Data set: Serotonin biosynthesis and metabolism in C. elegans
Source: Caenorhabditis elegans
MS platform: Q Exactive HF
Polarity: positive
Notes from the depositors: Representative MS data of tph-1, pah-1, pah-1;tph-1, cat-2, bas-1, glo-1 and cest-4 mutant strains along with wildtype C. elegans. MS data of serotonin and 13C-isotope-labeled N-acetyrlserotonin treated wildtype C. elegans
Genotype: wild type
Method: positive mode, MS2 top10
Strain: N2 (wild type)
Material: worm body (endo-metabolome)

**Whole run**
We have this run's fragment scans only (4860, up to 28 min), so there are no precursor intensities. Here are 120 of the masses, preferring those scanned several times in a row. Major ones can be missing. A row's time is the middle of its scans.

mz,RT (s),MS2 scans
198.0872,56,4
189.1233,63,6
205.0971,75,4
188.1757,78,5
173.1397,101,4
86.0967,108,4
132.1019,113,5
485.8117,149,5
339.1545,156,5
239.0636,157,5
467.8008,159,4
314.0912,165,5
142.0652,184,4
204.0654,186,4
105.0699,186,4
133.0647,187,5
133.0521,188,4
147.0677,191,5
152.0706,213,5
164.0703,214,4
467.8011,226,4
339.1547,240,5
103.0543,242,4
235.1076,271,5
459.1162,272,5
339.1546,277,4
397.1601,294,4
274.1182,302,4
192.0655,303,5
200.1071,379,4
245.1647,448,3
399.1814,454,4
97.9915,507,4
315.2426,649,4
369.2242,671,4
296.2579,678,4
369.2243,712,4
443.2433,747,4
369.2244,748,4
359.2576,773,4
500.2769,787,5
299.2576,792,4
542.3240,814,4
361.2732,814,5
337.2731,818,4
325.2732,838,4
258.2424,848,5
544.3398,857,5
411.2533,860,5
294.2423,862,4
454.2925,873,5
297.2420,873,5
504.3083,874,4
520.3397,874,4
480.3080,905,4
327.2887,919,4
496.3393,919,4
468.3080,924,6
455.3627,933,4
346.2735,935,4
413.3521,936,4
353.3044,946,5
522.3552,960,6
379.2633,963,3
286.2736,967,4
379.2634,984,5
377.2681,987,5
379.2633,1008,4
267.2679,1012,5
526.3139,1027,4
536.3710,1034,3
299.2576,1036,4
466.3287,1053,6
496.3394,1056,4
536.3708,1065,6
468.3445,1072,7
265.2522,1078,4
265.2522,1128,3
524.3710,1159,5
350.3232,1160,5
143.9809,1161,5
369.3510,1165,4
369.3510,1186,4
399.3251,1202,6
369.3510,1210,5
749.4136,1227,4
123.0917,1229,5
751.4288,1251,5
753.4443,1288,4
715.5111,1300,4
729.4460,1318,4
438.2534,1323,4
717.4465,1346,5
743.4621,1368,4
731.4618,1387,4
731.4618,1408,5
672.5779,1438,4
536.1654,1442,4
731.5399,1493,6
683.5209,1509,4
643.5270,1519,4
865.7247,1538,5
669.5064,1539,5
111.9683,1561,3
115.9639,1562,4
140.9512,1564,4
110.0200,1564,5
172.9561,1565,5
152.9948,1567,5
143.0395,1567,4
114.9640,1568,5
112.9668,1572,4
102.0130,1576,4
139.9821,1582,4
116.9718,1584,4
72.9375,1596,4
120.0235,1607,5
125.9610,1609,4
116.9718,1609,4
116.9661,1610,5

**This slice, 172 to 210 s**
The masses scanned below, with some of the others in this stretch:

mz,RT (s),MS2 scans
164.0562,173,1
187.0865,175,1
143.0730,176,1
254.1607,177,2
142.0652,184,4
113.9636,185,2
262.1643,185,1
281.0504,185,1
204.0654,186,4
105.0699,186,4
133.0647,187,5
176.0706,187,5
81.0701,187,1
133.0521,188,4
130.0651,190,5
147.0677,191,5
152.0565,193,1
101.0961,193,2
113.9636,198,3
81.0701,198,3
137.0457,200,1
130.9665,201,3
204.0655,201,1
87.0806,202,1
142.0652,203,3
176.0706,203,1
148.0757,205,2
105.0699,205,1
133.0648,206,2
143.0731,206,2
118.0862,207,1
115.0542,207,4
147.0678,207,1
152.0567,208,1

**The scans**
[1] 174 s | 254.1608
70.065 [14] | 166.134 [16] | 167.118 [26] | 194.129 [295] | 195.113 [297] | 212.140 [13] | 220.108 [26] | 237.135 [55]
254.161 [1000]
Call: C11H20N5O2+; most likely C11H19N5O2 as [M+H]+. No structure assigned. Likely class: Carboxylic acids and derivatives.
Assigned peaks:
- 254.161: C11H20N5O2+ precursor
- 237.135: C11H17N4O2+ loss of NH3
- 212.140: C10H18N3O2+ loss of CH2N2
- 195.113: C10H15N2O2+ loss of CH5N3
- 194.129: C10H16N3O+ loss of CH4N2O
- 167.118: C9H15N2O+ loss of C2H5N3O
- 166.134: C9H16N3+ loss of C2H4N2O2
- 70.065: C4H8N+
Possible structures for C11H19N5O2 [M+H]+ (probability):
- Verpacamide A, NC(N)=NCCCC1NC(=O)C2CCCN2C1=O 0.48
- other 0.52

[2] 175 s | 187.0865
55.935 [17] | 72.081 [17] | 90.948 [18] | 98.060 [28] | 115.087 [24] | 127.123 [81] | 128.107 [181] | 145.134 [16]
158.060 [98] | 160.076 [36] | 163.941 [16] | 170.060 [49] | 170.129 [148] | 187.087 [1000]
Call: Ion formula probably C11H11N2O+.

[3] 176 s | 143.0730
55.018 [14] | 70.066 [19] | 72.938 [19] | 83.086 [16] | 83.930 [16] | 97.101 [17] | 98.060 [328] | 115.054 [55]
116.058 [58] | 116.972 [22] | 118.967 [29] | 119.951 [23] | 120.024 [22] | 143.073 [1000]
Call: Small ions: 115.054 C9H7+. Formula: undetermined. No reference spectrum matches.

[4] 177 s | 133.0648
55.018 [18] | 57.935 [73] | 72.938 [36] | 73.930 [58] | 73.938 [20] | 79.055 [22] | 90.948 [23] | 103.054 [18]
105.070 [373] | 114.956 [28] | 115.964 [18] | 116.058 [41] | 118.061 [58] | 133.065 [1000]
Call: The ion is C9H9O+.
Assigned peaks:
- 133.065: C9H9O+ precursor
- 105.070: C8H9+ loss of CO
- 103.054: C8H7+ loss of CH2O
- 79.055: C6H7+ loss of C3H2O
- 55.018: C3H3O+ loss of C6H6

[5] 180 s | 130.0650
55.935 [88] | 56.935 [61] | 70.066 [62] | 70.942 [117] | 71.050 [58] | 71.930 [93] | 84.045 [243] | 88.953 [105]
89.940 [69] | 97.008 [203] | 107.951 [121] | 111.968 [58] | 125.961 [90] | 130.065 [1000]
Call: Ion formula probably C9H8N+.

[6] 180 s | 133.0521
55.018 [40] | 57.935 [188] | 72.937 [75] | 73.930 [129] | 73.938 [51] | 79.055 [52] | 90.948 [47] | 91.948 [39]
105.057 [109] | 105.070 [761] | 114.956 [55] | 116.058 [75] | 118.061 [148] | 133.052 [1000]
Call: Neutral losses: CO to 105.057. Small ions: 79.055 C6H7+, 55.018 C3H3O+. Formula: undetermined. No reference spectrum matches.

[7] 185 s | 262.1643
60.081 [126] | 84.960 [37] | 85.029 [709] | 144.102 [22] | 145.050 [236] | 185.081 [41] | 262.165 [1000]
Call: [M+H]+ of CAR 5:0;O, C12H23NO5 (rule-based lipid annotation).
Assigned peaks:
- 262.165: C12H24NO5+ precursor
- 185.081: C9H13O4+
- 145.050: C6H9O4+
- 85.029: C4H5O2+
- 60.081: C3H10N+

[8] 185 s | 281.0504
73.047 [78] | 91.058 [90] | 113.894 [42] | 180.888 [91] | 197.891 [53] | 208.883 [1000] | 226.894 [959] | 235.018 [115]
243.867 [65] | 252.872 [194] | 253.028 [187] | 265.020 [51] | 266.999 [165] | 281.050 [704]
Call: Likely inorganic or metal-containing ion.

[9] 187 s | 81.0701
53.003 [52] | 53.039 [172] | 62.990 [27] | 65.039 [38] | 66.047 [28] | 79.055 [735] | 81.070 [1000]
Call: The ion is C6H9+.

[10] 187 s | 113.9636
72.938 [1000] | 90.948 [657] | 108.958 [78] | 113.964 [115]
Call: Reads as iron adduct ion (FeC2H4NO+).

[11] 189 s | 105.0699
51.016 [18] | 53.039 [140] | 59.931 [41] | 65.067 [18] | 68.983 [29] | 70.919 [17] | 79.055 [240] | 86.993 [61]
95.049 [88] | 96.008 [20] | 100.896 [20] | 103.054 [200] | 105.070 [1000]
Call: The ion is C8H9+. Possibly formed in the source.

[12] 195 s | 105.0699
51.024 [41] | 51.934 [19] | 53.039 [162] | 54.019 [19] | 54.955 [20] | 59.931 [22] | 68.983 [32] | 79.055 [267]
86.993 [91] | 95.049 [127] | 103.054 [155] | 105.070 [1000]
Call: The ion is C8H9+.
Assigned peaks:
- 105.070: C8H9+ precursor
- 79.055: C6H7+ loss of C2H2
- 53.039: C4H5+ loss of C4H4
- 51.024: C4H3+ loss of C4H6

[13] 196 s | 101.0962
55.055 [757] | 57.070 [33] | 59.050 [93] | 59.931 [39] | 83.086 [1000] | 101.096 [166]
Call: C6H13O+; most likely C6H12O as [M+H]+. No structure assigned.
Assigned peaks:
- 101.096: C6H13O+ precursor
- 83.086: C6H11+ loss of H2O
- 59.050: C3H7O+ loss of C3H6
- 55.055: C4H7+ loss of C2H6O

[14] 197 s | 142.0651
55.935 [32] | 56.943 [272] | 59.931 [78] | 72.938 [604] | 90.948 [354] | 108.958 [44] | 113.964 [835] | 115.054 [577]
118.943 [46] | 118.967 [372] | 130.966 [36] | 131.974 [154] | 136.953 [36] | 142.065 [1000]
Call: Ion formula probably C10H8N+. This spectrum alone may not be enough to confirm it. Much of the strong signal is not assigned to this ion.

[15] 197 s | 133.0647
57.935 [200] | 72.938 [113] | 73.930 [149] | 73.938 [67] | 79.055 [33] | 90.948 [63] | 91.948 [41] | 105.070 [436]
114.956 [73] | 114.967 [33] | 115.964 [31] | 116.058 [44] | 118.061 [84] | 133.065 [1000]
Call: The ion is C9H9O+.

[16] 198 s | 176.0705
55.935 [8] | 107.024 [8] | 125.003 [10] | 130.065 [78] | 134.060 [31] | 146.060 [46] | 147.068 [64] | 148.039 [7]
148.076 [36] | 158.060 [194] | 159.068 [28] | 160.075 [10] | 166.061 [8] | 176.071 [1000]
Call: The ion is C10H10NO2+.
Assigned peaks:
- 176.071: C10H10NO2+ precursor
- 159.068: C10H9NO+•
- 158.060: C10H8NO+ loss of H2O
- 148.076: C9H10NO+ loss of CO
- 147.068: C9H9NO+•
- 146.060: C9H8NO+ loss of CH2O
- 134.060: C8H8NO+ loss of C2H2O
- 130.065: C9H8N+ loss of CH2O2

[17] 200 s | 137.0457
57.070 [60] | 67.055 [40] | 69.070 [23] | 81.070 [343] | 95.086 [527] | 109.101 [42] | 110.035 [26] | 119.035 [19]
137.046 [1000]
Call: C5H5N4O+; most likely C5H4N4O as [M+H]+. No structure assigned.

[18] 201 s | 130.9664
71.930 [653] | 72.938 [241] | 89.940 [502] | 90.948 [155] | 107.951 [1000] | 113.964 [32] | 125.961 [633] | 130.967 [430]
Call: Likely inorganic or metal-containing ion.

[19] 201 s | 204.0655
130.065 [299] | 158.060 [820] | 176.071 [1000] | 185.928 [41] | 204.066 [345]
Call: C11H10NO3+; most likely C11H9NO3 as [M+H]+. No structure assigned. Likely class: Quinolines and derivatives.
Assigned peaks:
- 204.066: C11H10NO3+ precursor
- 176.071: C10H10NO2+ loss of CO
- 158.060: C10H8NO+ loss of CH2O2
- 130.065: C9H8N+ loss of C2H2O3

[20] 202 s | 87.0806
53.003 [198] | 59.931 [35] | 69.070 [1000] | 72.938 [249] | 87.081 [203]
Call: C5H11O+; most likely C5H10O as [M+H]+. No structure assigned. Likely class: Organooxygen compounds.
Assigned peaks:
- 87.081: C5H11O+ precursor
- 69.070: C5H9+ loss of H2O
Possible structures for C5H10O [M+H]+ (probability):
- Cyclopentanol, OC1CCCC1 0.20
- 2-methyl-3-buten-2-ol, C=CC(C)(C)O 0.05
- other 0.75

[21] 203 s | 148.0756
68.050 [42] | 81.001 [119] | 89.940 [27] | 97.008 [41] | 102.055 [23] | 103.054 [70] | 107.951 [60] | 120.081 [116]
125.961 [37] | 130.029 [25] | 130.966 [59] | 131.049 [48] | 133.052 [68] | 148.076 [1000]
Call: C9H10NO+; most likely C9H9NO as [M+H]+. No structure assigned.

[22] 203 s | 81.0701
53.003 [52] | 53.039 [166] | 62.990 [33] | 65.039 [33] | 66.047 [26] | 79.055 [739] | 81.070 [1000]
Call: The ion is C6H9+.

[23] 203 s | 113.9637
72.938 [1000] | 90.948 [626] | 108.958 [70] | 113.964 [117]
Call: Reads as iron adduct ion (FeC2H4NO+).

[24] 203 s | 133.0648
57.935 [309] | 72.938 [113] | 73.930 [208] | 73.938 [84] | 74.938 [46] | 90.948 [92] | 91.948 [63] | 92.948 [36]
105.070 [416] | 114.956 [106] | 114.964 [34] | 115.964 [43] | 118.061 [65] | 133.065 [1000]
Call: The ion is C9H9O+.

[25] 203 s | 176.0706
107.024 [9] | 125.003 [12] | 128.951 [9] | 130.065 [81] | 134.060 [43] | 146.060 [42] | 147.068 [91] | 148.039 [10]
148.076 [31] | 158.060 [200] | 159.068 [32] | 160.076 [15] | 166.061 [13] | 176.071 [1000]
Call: The ion is C10H10NO2+.
Assigned peaks:
- 176.071: C10H10NO2+ precursor
- 159.068: C10H9NO+•
- 158.060: C10H8NO+ loss of H2O
- 148.076: C9H10NO+ loss of CO
- 148.039: C8H6NO2+ loss of C2H4
- 147.068: C9H9NO+•
- 146.060: C9H8NO+ loss of CH2O
- 134.060: C8H8NO+ loss of C2H2O
- 130.065: C9H8N+ loss of CH2O2

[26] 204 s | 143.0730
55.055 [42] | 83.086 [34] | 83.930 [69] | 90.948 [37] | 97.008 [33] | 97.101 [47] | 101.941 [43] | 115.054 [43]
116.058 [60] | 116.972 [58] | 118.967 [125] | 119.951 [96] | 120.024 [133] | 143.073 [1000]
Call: Small ions: 115.054 C9H7+. Formula: undetermined. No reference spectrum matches.

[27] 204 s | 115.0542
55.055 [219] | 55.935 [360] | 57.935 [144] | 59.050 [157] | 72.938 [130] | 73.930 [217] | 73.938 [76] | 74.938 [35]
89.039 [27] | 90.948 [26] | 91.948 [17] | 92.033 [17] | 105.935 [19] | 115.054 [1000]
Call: The ion is C9H7+. This ion alone may not settle the call.

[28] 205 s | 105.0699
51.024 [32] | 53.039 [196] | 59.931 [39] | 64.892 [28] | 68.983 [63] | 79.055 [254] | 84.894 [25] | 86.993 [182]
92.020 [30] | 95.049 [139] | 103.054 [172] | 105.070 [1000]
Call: The ion is C8H9+. Possibly formed in the source.

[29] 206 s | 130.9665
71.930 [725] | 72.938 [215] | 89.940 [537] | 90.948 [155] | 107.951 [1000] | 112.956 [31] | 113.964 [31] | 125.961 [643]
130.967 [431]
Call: Likely inorganic or metal-containing ion.

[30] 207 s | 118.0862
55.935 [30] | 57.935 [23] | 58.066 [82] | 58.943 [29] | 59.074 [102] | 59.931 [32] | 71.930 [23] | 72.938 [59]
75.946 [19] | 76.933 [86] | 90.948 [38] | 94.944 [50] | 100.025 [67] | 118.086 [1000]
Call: The ion is C5H12NO2+.

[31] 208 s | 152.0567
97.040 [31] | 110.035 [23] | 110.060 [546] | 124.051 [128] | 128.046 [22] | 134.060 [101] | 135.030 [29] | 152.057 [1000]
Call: Ion formula probably C5H6N5O+.

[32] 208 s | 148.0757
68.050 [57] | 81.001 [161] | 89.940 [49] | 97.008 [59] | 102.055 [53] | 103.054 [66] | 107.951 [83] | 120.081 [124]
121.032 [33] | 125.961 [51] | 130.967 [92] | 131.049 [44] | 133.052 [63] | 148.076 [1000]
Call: C9H10NO+; most likely C9H9NO as [M+H]+. No structure assigned.

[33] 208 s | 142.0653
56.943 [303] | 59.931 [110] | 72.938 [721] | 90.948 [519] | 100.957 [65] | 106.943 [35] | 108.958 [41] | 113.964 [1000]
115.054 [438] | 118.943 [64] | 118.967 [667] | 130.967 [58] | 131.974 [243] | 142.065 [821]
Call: Neutral losses: HCN to 115.054. Small ions: 115.054 C9H7+. Formula: undetermined. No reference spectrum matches.

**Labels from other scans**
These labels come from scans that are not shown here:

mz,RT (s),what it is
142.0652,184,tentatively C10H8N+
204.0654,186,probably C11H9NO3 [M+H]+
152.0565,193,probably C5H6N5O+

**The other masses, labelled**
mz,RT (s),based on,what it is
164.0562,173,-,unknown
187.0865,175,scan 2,tentatively C11H11N2O+
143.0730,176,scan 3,unknown
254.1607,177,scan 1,probably C11H19N5O2 [M+H]+
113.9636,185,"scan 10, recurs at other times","probably an iron adduct ion (perhaps background, or a peak's tail)"
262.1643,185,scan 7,"CAR 5:0;O, C12H23NO5 [M+H]+"
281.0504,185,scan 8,probably an inorganic or metal-containing ion
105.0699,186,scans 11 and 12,probably C8H9+
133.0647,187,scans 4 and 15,C9H9O+
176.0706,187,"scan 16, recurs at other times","C10H10NO2+ (perhaps background, or a peak's tail)"
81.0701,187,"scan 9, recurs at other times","probably C6H9+ (perhaps background, or a peak's tail)"
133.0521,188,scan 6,unknown
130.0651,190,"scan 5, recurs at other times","tentatively C9H8N+ (perhaps background, or a peak's tail)"
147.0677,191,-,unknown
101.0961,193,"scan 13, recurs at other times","probably C6H12O [M+H]+ (perhaps background, or a peak's tail)"
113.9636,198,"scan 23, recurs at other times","probably an iron adduct ion (perhaps background, or a peak's tail)"
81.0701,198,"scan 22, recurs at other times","probably C6H9+ (perhaps background, or a peak's tail)"
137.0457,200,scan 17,probably C5H4N4O [M+H]+
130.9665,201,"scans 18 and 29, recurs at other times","probably an inorganic or metal-containing ion (perhaps background, or a peak's tail)"
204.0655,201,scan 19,probably C11H9NO3 [M+H]+
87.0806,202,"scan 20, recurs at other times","probably C5H10O [M+H]+ (perhaps background, or a peak's tail)"
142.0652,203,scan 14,tentatively C10H8N+ (the spectrum may be mixed)
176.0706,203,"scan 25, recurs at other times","C10H10NO2+ (perhaps background, or a peak's tail)"
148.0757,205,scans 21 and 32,probably C9H9NO [M+H]+
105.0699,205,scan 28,probably C8H9+
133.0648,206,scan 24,probably C9H9O+
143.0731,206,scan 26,unknown
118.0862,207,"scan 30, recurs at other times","probably C5H12NO2+ (perhaps background, or a peak's tail)"
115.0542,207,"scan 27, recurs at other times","probably C9H7+ (perhaps background, or a peak's tail)"
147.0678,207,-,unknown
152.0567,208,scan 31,tentatively C5H6N5O+